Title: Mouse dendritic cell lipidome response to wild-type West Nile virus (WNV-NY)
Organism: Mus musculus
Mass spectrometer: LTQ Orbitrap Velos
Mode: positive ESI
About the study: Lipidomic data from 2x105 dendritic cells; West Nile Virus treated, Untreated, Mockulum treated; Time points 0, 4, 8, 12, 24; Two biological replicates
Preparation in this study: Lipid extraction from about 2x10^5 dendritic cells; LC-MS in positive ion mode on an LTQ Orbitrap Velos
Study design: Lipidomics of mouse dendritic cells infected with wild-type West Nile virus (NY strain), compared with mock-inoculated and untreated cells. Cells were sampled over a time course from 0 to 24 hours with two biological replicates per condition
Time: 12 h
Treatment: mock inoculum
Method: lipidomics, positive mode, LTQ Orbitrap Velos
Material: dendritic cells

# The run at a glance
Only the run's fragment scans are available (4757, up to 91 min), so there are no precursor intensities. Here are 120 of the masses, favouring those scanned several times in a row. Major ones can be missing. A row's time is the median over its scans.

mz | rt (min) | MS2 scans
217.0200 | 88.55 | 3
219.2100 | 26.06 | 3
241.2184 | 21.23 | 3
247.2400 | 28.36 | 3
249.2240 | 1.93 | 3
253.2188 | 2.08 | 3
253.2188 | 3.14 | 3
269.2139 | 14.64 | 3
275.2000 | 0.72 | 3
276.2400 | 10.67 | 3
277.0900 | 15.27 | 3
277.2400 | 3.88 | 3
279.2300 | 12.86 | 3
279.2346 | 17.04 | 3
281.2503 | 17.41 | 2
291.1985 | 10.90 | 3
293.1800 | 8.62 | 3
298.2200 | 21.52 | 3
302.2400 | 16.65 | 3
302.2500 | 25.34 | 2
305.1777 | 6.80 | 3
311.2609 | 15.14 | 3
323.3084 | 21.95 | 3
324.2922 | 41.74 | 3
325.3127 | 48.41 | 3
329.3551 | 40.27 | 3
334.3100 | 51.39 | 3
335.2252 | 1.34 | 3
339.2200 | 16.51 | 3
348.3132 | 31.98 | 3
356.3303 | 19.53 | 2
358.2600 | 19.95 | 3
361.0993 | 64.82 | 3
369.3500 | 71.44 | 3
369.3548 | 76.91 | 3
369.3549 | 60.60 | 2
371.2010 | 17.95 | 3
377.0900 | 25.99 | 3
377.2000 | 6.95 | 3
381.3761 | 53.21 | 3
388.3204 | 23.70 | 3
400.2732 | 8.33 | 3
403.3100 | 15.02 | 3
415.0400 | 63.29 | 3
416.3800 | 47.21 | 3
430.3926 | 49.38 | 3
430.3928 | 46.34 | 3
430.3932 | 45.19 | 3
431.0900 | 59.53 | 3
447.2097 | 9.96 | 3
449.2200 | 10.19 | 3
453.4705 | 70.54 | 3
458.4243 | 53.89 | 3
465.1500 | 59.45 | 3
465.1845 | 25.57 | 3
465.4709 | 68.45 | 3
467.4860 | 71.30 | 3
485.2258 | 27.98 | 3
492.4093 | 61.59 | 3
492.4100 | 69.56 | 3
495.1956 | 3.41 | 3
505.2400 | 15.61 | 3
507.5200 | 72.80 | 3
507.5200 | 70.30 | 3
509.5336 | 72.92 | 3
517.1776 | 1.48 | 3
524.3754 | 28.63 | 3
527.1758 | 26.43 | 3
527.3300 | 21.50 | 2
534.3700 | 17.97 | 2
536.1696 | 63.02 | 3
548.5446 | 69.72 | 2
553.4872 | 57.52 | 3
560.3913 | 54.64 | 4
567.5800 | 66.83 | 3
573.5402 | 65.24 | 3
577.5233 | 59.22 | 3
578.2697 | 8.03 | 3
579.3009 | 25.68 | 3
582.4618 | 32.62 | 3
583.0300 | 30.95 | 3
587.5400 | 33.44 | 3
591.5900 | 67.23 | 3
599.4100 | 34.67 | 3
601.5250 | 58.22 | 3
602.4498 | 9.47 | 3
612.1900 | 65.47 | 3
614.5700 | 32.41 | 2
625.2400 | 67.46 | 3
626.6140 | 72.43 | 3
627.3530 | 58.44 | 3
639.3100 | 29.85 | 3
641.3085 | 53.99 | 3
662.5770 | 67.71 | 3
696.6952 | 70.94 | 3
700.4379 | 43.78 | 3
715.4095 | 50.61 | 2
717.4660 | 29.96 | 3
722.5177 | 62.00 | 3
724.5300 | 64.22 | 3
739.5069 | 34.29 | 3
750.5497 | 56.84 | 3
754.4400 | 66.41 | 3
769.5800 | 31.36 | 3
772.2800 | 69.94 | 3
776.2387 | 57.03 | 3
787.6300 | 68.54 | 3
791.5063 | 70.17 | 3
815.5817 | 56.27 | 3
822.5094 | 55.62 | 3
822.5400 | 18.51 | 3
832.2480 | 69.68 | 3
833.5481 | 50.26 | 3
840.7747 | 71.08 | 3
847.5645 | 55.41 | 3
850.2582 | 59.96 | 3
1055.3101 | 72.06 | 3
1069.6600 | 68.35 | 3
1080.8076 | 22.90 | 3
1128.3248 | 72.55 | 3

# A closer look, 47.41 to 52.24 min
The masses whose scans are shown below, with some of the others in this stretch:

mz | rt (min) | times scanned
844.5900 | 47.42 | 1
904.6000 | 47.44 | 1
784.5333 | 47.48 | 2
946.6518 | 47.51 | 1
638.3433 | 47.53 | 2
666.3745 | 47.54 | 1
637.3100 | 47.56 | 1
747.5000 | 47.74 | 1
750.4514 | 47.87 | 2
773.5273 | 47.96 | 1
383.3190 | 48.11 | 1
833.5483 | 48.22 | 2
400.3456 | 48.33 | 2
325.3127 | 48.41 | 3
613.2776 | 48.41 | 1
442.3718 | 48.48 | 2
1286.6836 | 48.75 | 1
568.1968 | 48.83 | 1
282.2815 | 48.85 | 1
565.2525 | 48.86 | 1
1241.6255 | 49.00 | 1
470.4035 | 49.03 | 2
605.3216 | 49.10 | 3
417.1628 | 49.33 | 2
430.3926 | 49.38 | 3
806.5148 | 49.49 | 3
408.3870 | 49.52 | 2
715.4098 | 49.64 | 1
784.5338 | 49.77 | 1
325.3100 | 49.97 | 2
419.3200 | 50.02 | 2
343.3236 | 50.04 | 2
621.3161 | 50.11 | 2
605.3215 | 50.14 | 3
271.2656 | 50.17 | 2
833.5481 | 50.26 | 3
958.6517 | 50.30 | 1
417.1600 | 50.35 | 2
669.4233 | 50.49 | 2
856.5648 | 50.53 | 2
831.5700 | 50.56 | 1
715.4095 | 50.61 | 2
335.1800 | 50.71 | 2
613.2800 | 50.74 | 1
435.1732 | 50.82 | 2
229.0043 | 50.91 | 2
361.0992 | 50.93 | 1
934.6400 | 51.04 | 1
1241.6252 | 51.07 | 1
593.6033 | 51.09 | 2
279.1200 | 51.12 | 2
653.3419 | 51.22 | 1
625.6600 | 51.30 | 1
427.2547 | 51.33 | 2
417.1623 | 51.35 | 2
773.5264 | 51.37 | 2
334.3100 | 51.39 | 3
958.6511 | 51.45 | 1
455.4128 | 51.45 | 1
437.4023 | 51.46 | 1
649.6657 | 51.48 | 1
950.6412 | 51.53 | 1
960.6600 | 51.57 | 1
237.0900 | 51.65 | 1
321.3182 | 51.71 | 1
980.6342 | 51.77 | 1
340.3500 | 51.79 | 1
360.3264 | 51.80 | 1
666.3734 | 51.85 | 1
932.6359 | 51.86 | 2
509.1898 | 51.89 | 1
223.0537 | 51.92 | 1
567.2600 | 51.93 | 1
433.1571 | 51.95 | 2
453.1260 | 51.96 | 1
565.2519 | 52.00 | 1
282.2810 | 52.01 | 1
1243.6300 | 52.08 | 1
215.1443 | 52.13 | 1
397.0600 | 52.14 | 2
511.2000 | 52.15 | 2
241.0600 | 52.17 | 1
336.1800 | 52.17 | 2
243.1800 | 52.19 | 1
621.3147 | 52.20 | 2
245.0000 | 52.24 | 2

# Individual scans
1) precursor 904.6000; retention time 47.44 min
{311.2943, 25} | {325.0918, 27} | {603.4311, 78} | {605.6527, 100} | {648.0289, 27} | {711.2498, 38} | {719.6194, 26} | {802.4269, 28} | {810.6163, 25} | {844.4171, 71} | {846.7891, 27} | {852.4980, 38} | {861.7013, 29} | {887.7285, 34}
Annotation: Ion formula probably C47H87NO13P+.

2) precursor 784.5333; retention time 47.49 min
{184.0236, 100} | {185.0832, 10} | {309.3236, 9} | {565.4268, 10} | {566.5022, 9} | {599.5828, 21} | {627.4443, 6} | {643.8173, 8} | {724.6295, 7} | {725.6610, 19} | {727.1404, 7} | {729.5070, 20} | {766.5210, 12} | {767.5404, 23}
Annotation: Ion formula probably C48H70N3O6+. Another ion of the same compound would help confirm this.

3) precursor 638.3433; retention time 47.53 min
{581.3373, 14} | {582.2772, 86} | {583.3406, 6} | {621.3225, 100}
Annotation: Ion formula probably C33H54NO7P2+. Another ion of the same compound would help confirm this.

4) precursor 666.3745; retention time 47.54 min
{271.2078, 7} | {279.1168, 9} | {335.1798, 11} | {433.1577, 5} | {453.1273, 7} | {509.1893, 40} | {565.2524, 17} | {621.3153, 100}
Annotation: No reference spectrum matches. Ranked ion formulas (unconfirmed): C35H58NO7P2+ 0.48. Mass differences fit C2H7N to 621.3153.

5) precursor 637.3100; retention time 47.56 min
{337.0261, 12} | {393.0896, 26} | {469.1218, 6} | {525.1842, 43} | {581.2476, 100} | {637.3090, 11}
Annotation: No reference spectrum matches. Ranked ion formulas (unconfirmed): C33H51O8P2+ 0.18. Mass differences fit C4H8 to 581.2476.

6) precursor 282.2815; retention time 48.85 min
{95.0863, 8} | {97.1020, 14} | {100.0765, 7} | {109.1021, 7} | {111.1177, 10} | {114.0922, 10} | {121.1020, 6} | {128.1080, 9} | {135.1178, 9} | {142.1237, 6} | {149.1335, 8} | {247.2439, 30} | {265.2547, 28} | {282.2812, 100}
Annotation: Fragments: 265.2547 C18H33O+, 247.2439 C18H31+, 135.1178 C10H15+, 114.0922 C6H12NO+, 111.1177 C8H15+, 97.1020 C7H13+. Tentatively the lipid FA 18:1 amide (C18H35NO, [M+H]+). (p = 0.53)

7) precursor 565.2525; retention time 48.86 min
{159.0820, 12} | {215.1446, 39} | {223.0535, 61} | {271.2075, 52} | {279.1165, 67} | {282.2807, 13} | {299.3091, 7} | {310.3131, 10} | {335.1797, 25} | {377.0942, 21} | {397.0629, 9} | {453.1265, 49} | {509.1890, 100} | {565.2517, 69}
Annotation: Fragments: 509.1890 C25H35O7P2+, 279.1165 C15H20O3P+, 223.0535 C11H12O3P+. Ion formula probably C29H43O7P2+. (p = 0.58)

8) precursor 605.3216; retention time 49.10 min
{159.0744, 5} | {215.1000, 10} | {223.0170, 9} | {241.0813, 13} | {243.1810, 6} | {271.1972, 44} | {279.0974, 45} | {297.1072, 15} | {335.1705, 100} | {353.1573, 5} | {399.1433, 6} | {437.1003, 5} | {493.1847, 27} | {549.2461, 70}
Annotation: [M+H]+ of C33H50O6P2, probably Bis (2,4-di-tert-butylphenyl) pentaerythritol diphosphite, CC(C)(C)c1ccc(OP2OCC3(CO2)COP(Oc2ccc(C(C)(C)C)cc2C(C)(C)C)OC3)c(C(C)(C)C)c1. (p = 0.73). Class: Benzene and substituted derivatives. A better scan would help confirm this.
Candidates for C33H50O6P2 [M+H]+, with the chance of each:
  Bis (2,4-di-tert-butylphenyl) pentaerythritol diphosphite, CC(C)(C)c1ccc(OP2OCC3(CO2)COP(Oc2ccc(C(C)(C)C)cc2C(C)(C)C)OC3)c(C(C)(C)C)c1, p=0.73
  other, p=0.27

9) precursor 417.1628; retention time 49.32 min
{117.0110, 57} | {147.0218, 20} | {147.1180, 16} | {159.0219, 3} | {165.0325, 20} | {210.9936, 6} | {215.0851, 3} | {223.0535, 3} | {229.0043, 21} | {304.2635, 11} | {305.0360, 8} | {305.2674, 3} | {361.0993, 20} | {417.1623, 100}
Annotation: Assigned product ions: 361.0993 C15H23O6P2+, 229.0043 C5H11O6P2+, 147.1180 C11H15+, 147.0218 C5H8O3P+. Tentatively CC(C)(C)c1ccc(OP2OCC3(COP(O)OC3)CO2)c(C(C)(C)C)c1 or a related isomer (C19H30O6P2, [M+H]+). (p = 0.52).
Candidates for C19H30O6P2 [M+H]+, with the chance of each:
  CC(C)(C)c1ccc(OP2OCC3(COP(O)OC3)CO2)c(C(C)(C)C)c1, p=0.35
  CC(C)(C)c1cccc(C(C)(C)C)c1OP1OCC2(COP(O)OC2)CO1 (in silico), p=0.03
  other, p=0.62

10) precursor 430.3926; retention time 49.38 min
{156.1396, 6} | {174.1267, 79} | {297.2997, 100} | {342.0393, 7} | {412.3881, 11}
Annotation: Ion formula C25H52NO4+; adduct and structure open. A better scan would help confirm this.

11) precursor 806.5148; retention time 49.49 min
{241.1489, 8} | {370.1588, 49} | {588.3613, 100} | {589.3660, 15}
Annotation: Likely formula C48H69N3O6 ([M+Na]+, ion C48H69N3NaO6+). (p = 0.75) Class: Benzene and substituted derivatives. A better scan would help confirm this.

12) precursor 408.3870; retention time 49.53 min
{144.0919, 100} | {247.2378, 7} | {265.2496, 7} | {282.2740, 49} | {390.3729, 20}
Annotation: Ion formula C26H50NO2+; adduct and structure open. A better scan would help confirm this.

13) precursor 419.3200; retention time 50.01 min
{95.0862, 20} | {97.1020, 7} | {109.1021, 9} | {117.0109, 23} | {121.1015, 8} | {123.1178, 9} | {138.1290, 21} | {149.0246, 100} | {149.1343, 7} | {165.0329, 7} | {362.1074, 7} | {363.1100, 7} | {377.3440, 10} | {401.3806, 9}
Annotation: Peaks explained: 149.0246 C8H5O3+, 123.1178 C9H15+, 121.1015 C9H13+, 109.1021 C8H13+, 97.1020 C7H13+, 95.0862 C7H11+. Ion formula probably C26H43O4+. (p = 0.80)

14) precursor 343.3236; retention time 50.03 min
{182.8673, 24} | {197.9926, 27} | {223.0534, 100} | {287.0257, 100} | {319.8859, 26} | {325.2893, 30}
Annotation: Likely formula C21H42O3 ([M+H]+, ion C21H43O3+).

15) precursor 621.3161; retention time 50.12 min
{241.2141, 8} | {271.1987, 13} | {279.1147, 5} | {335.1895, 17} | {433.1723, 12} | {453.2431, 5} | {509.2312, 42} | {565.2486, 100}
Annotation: Ion formula C33H51O7P2+; adduct and structure open. A better scan would help confirm this.

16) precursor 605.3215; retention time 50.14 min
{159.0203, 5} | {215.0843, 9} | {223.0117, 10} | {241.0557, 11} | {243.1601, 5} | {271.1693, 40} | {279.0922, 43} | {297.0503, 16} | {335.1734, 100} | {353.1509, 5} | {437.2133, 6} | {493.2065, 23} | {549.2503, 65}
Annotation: Ion formula C33H51O6P2+; adduct and structure open. A better scan would help confirm this.

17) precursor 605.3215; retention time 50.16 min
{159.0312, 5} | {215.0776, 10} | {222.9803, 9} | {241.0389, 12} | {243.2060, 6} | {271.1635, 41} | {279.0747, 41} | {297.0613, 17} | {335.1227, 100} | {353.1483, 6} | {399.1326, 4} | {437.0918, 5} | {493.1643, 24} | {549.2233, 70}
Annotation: Ion formula C33H51O6P2+; adduct and structure open. A better scan would help confirm this. Some main peaks are unassigned, so the spectrum may be mixed.

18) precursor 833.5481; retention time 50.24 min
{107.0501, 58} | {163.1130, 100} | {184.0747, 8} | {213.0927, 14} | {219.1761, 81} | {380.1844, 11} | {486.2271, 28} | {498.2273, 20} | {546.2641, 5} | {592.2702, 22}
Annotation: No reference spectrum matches. No confident formula. Small ions: 163.1130 C11H15O+, 107.0501 C7H7O+.

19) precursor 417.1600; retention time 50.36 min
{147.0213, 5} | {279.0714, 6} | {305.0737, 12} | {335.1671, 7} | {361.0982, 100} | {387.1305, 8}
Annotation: Assigned product ions: 361.0982 C18H18ClN2O4+, 335.1671 C22H23O3+. Ion formula probably C22H26ClN2O4+. (p = 0.76)

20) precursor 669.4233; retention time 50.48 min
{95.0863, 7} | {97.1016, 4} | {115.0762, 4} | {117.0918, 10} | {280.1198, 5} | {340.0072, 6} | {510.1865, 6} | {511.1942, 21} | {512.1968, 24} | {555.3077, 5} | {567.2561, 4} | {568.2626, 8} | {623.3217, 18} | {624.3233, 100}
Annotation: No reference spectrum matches. No confident formula. Small ions: 117.0918 C6H13O2+, 95.0863 C7H11+.

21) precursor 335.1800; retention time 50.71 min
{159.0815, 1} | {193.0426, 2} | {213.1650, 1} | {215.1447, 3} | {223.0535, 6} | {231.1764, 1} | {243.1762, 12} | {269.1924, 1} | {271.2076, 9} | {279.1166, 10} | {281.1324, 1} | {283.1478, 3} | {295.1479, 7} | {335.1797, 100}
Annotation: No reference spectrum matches. Ranked ion formulas (unconfirmed): C20H28ClO2+ 0.46. Mass differences fit C4H8 to 279.1166.

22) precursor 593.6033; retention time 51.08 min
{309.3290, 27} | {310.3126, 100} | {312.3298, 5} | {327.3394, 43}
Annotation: Assigned product ions: 327.3394 C20H43N2O+, 310.3126 C20H40NO+, 309.3290 C20H41N2+. [M+H]+ of C38H76N2O2; probably CCCCCCCCCCCCCCCCCC(=O)NCCNC(=O)CCCCCCCCCCCCCCCCC or a near isomer. (p = 0.74) Class: Fatty Acyls.

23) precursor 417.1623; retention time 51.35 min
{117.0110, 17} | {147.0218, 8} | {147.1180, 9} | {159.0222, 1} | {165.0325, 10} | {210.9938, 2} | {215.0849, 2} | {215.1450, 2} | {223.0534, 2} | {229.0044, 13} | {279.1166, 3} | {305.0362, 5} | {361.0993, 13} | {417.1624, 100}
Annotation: Fragments: 361.0993 C15H23O6P2+, 229.0044 C5H11O6P2+, 147.1180 C11H15+. Tentatively CC(C)(C)c1ccc(OP2OCC3(COP(O)OC3)CO2)c(C(C)(C)C)c1 or a related isomer (C19H30O6P2, [M+H]+). (p = 0.52).
Candidates for C19H30O6P2 [M+H]+, with the chance of each:
  CC(C)(C)c1ccc(OP2OCC3(COP(O)OC3)CO2)c(C(C)(C)C)c1, p=0.35
  CC(C)(C)c1cccc(C(C)(C)C)c1OP1OCC2(COP(O)OC2)CO1 (in silico), p=0.03
  other, p=0.62

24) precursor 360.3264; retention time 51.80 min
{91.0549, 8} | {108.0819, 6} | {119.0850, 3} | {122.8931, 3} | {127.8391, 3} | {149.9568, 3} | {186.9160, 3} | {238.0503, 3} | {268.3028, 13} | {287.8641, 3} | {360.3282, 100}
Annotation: Tentatively the lipid FA 22:1 amide (C22H43NO, [M+Na]+). Another ion of the same compound would help confirm this. (p = 0.70)

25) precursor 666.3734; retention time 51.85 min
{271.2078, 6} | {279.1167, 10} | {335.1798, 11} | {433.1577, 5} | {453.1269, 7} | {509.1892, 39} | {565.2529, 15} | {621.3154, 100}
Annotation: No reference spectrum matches. Ranked ion formulas (unconfirmed): C35H58NO7P2+ 0.44. Mass differences fit C2H7N to 621.3154.

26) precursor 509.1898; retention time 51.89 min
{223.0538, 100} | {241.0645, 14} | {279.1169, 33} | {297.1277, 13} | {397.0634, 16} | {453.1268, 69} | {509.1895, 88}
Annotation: Likely metal adduct ion. (p = 0.66)

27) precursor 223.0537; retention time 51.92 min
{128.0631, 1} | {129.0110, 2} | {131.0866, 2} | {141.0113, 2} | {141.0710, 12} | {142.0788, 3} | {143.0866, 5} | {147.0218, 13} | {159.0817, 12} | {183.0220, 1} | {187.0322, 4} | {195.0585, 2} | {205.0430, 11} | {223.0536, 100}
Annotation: Ion formula probably C12H12ClO2+. Another ion of the same compound would help confirm this. (p = 0.86)

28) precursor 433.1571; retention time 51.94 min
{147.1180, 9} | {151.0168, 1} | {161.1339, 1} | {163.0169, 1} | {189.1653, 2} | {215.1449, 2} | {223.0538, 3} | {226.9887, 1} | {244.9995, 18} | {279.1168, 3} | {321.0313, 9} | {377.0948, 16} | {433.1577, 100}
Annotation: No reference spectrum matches. Ranked ion formulas (unconfirmed): C19H31O7P2+ 0.28; C24H27NaO4P+ 0.11. Mass differences fit C4H8 to 377.0948. Small ions: 161.1339 C12H17+, 147.1180 C11H15+.

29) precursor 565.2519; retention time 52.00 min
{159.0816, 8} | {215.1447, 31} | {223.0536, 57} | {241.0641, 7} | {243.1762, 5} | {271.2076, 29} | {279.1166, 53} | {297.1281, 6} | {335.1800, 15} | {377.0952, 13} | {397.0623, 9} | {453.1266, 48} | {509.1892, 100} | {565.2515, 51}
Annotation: Assigned product ions: 509.1892 C25H35O7P2+, 279.1166 C15H20O3P+, 223.0536 C11H12O3P+. Ion formula probably C29H43O7P2+. (p = 0.58)

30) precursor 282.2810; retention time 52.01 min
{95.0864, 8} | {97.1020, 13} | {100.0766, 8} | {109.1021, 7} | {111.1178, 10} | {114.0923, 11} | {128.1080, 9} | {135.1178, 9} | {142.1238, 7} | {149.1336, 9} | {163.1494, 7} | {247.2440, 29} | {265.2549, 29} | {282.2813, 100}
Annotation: Fragments: 265.2549 C18H33O+, 247.2440 C18H31+, 114.0923 C6H12NO+, 97.1020 C7H13+. Tentatively the lipid FA 18:1 amide (C18H35NO, [M+H]+). (p = 0.53)

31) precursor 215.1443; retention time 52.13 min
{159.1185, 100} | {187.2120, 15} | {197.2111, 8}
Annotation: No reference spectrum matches. Ranked ion formulas (unconfirmed): C15H19O+ 0.35. Small ions: 159.1185 C12H15+.

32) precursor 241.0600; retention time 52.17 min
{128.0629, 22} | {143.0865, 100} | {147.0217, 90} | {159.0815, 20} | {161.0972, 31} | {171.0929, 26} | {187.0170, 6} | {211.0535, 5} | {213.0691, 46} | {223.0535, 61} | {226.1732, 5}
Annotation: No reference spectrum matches. No confident formula.

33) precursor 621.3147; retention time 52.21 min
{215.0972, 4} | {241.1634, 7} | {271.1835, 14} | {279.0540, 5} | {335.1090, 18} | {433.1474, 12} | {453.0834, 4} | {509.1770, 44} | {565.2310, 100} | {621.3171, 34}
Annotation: Ion formula C33H51O7P2+; adduct and structure open. A better scan would help confirm this. Some main peaks are unassigned, so the spectrum may be mixed.

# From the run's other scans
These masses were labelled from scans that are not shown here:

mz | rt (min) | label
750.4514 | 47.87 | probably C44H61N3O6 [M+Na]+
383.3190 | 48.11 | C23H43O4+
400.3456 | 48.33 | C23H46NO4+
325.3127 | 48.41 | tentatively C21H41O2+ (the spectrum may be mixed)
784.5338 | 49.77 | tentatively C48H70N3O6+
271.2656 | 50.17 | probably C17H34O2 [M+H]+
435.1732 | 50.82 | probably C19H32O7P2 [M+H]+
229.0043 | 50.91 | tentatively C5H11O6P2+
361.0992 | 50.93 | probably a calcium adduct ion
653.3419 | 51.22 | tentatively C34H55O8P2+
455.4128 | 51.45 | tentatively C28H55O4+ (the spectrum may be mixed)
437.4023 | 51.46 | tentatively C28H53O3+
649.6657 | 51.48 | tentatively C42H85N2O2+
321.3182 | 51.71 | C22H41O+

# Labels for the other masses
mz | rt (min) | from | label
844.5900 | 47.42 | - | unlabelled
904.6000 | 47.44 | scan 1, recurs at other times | tentatively C47H87NO13P+ (perhaps background, or a peak's tail)
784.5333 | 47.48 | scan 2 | tentatively C48H70N3O6+
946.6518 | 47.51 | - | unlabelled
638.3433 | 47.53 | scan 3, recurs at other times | tentatively C33H54NO7P2+ (perhaps background, or a peak's tail)
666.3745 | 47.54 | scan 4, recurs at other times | unlabelled (perhaps background, or a peak's tail)
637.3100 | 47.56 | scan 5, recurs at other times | unlabelled (perhaps background, or a peak's tail)
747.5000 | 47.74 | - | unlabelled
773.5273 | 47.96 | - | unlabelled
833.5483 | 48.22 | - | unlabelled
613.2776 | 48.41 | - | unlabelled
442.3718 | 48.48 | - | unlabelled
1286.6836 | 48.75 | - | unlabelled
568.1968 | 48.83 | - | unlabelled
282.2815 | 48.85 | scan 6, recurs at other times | tentatively FA 18:1 amide, C18H35NO [M+H]+, usually a lab contaminant (perhaps background, or a peak's tail)
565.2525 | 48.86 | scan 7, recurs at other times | tentatively C29H43O7P2+ (perhaps background, or a peak's tail)
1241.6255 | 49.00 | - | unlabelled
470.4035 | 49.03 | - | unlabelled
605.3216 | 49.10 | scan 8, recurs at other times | likely Bis (2,4-di-tert-butylphenyl) pentaerythritol diphosphite, C33H50O6P2 [M+H]+, usually a lab contaminant (perhaps background, or a peak's tail)
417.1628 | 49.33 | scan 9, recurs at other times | tentatively CC(C)(C)c1ccc(OP2OCC3(COP(O)OC3)CO2)c(C(C)(C)C)c1 or an isomer, C19H30O6P2 [M+H]+, usually a lab contaminant (perhaps background, or a peak's tail)
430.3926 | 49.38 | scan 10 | probably C25H52NO4+
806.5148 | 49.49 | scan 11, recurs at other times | probably C48H69N3O6 [M+Na]+ (perhaps background, or a peak's tail)
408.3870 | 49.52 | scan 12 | probably C26H50NO2+
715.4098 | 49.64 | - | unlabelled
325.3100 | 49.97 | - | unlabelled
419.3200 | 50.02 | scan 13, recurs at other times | tentatively C26H43O4+ (perhaps background, or a peak's tail)
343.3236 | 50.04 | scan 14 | probably C21H42O3 [M+H]+
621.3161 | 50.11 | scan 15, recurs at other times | probably C33H51O7P2+ (perhaps background, or a peak's tail)
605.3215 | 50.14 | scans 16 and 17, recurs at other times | probably C33H51O6P2+ (perhaps background, or a peak's tail)
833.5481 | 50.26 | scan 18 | unlabelled
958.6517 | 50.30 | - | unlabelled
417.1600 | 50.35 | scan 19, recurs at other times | tentatively C22H26ClN2O4+ (perhaps background, or a peak's tail)
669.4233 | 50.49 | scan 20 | unlabelled
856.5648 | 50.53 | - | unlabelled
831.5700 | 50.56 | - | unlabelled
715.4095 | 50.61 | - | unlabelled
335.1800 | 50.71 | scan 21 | unlabelled
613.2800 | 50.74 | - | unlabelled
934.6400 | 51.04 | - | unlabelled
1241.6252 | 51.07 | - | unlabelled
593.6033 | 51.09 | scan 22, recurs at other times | likely CCCCCCCCCCCCCCCCCC(=O)NCCNC(=O)CCCCCCCCCCCCCCCCC or an isomer, C38H76N2O2 [M+H]+, usually a lab contaminant (perhaps background, or a peak's tail)
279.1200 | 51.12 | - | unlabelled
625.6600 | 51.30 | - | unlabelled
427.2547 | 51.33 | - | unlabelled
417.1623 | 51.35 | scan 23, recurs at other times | tentatively CC(C)(C)c1ccc(OP2OCC3(COP(O)OC3)CO2)c(C(C)(C)C)c1 or an isomer, C19H30O6P2 [M+H]+, usually a lab contaminant (perhaps background, or a peak's tail)
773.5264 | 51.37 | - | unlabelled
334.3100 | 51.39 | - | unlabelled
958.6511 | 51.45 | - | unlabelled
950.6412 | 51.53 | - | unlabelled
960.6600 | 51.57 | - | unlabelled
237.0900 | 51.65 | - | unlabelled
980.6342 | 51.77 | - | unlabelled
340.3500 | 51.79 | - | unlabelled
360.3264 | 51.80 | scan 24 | tentatively FA 22:1 amide, C22H43NO [M+Na]+, usually a lab contaminant
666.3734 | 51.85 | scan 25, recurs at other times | unlabelled (perhaps background, or a peak's tail)
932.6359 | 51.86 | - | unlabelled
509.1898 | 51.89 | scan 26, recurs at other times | probably a metal adduct ion (perhaps background, or a peak's tail)
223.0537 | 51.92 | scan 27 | tentatively C12H12ClO2+
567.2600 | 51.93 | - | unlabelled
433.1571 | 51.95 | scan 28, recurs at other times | unlabelled (perhaps background, or a peak's tail)
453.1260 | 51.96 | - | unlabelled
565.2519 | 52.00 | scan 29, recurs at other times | tentatively C29H43O7P2+ (perhaps background, or a peak's tail)
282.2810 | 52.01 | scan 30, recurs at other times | tentatively FA 18:1 amide, C18H35NO [M+H]+, usually a lab contaminant (perhaps background, or a peak's tail)
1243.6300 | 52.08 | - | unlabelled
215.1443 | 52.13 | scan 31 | unlabelled
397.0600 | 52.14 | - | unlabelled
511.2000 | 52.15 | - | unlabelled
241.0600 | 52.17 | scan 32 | unlabelled
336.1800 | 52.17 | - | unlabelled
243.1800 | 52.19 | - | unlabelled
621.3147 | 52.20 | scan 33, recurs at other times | probably C33H51O7P2+ (the spectrum may be mixed) (perhaps background, or a peak's tail)
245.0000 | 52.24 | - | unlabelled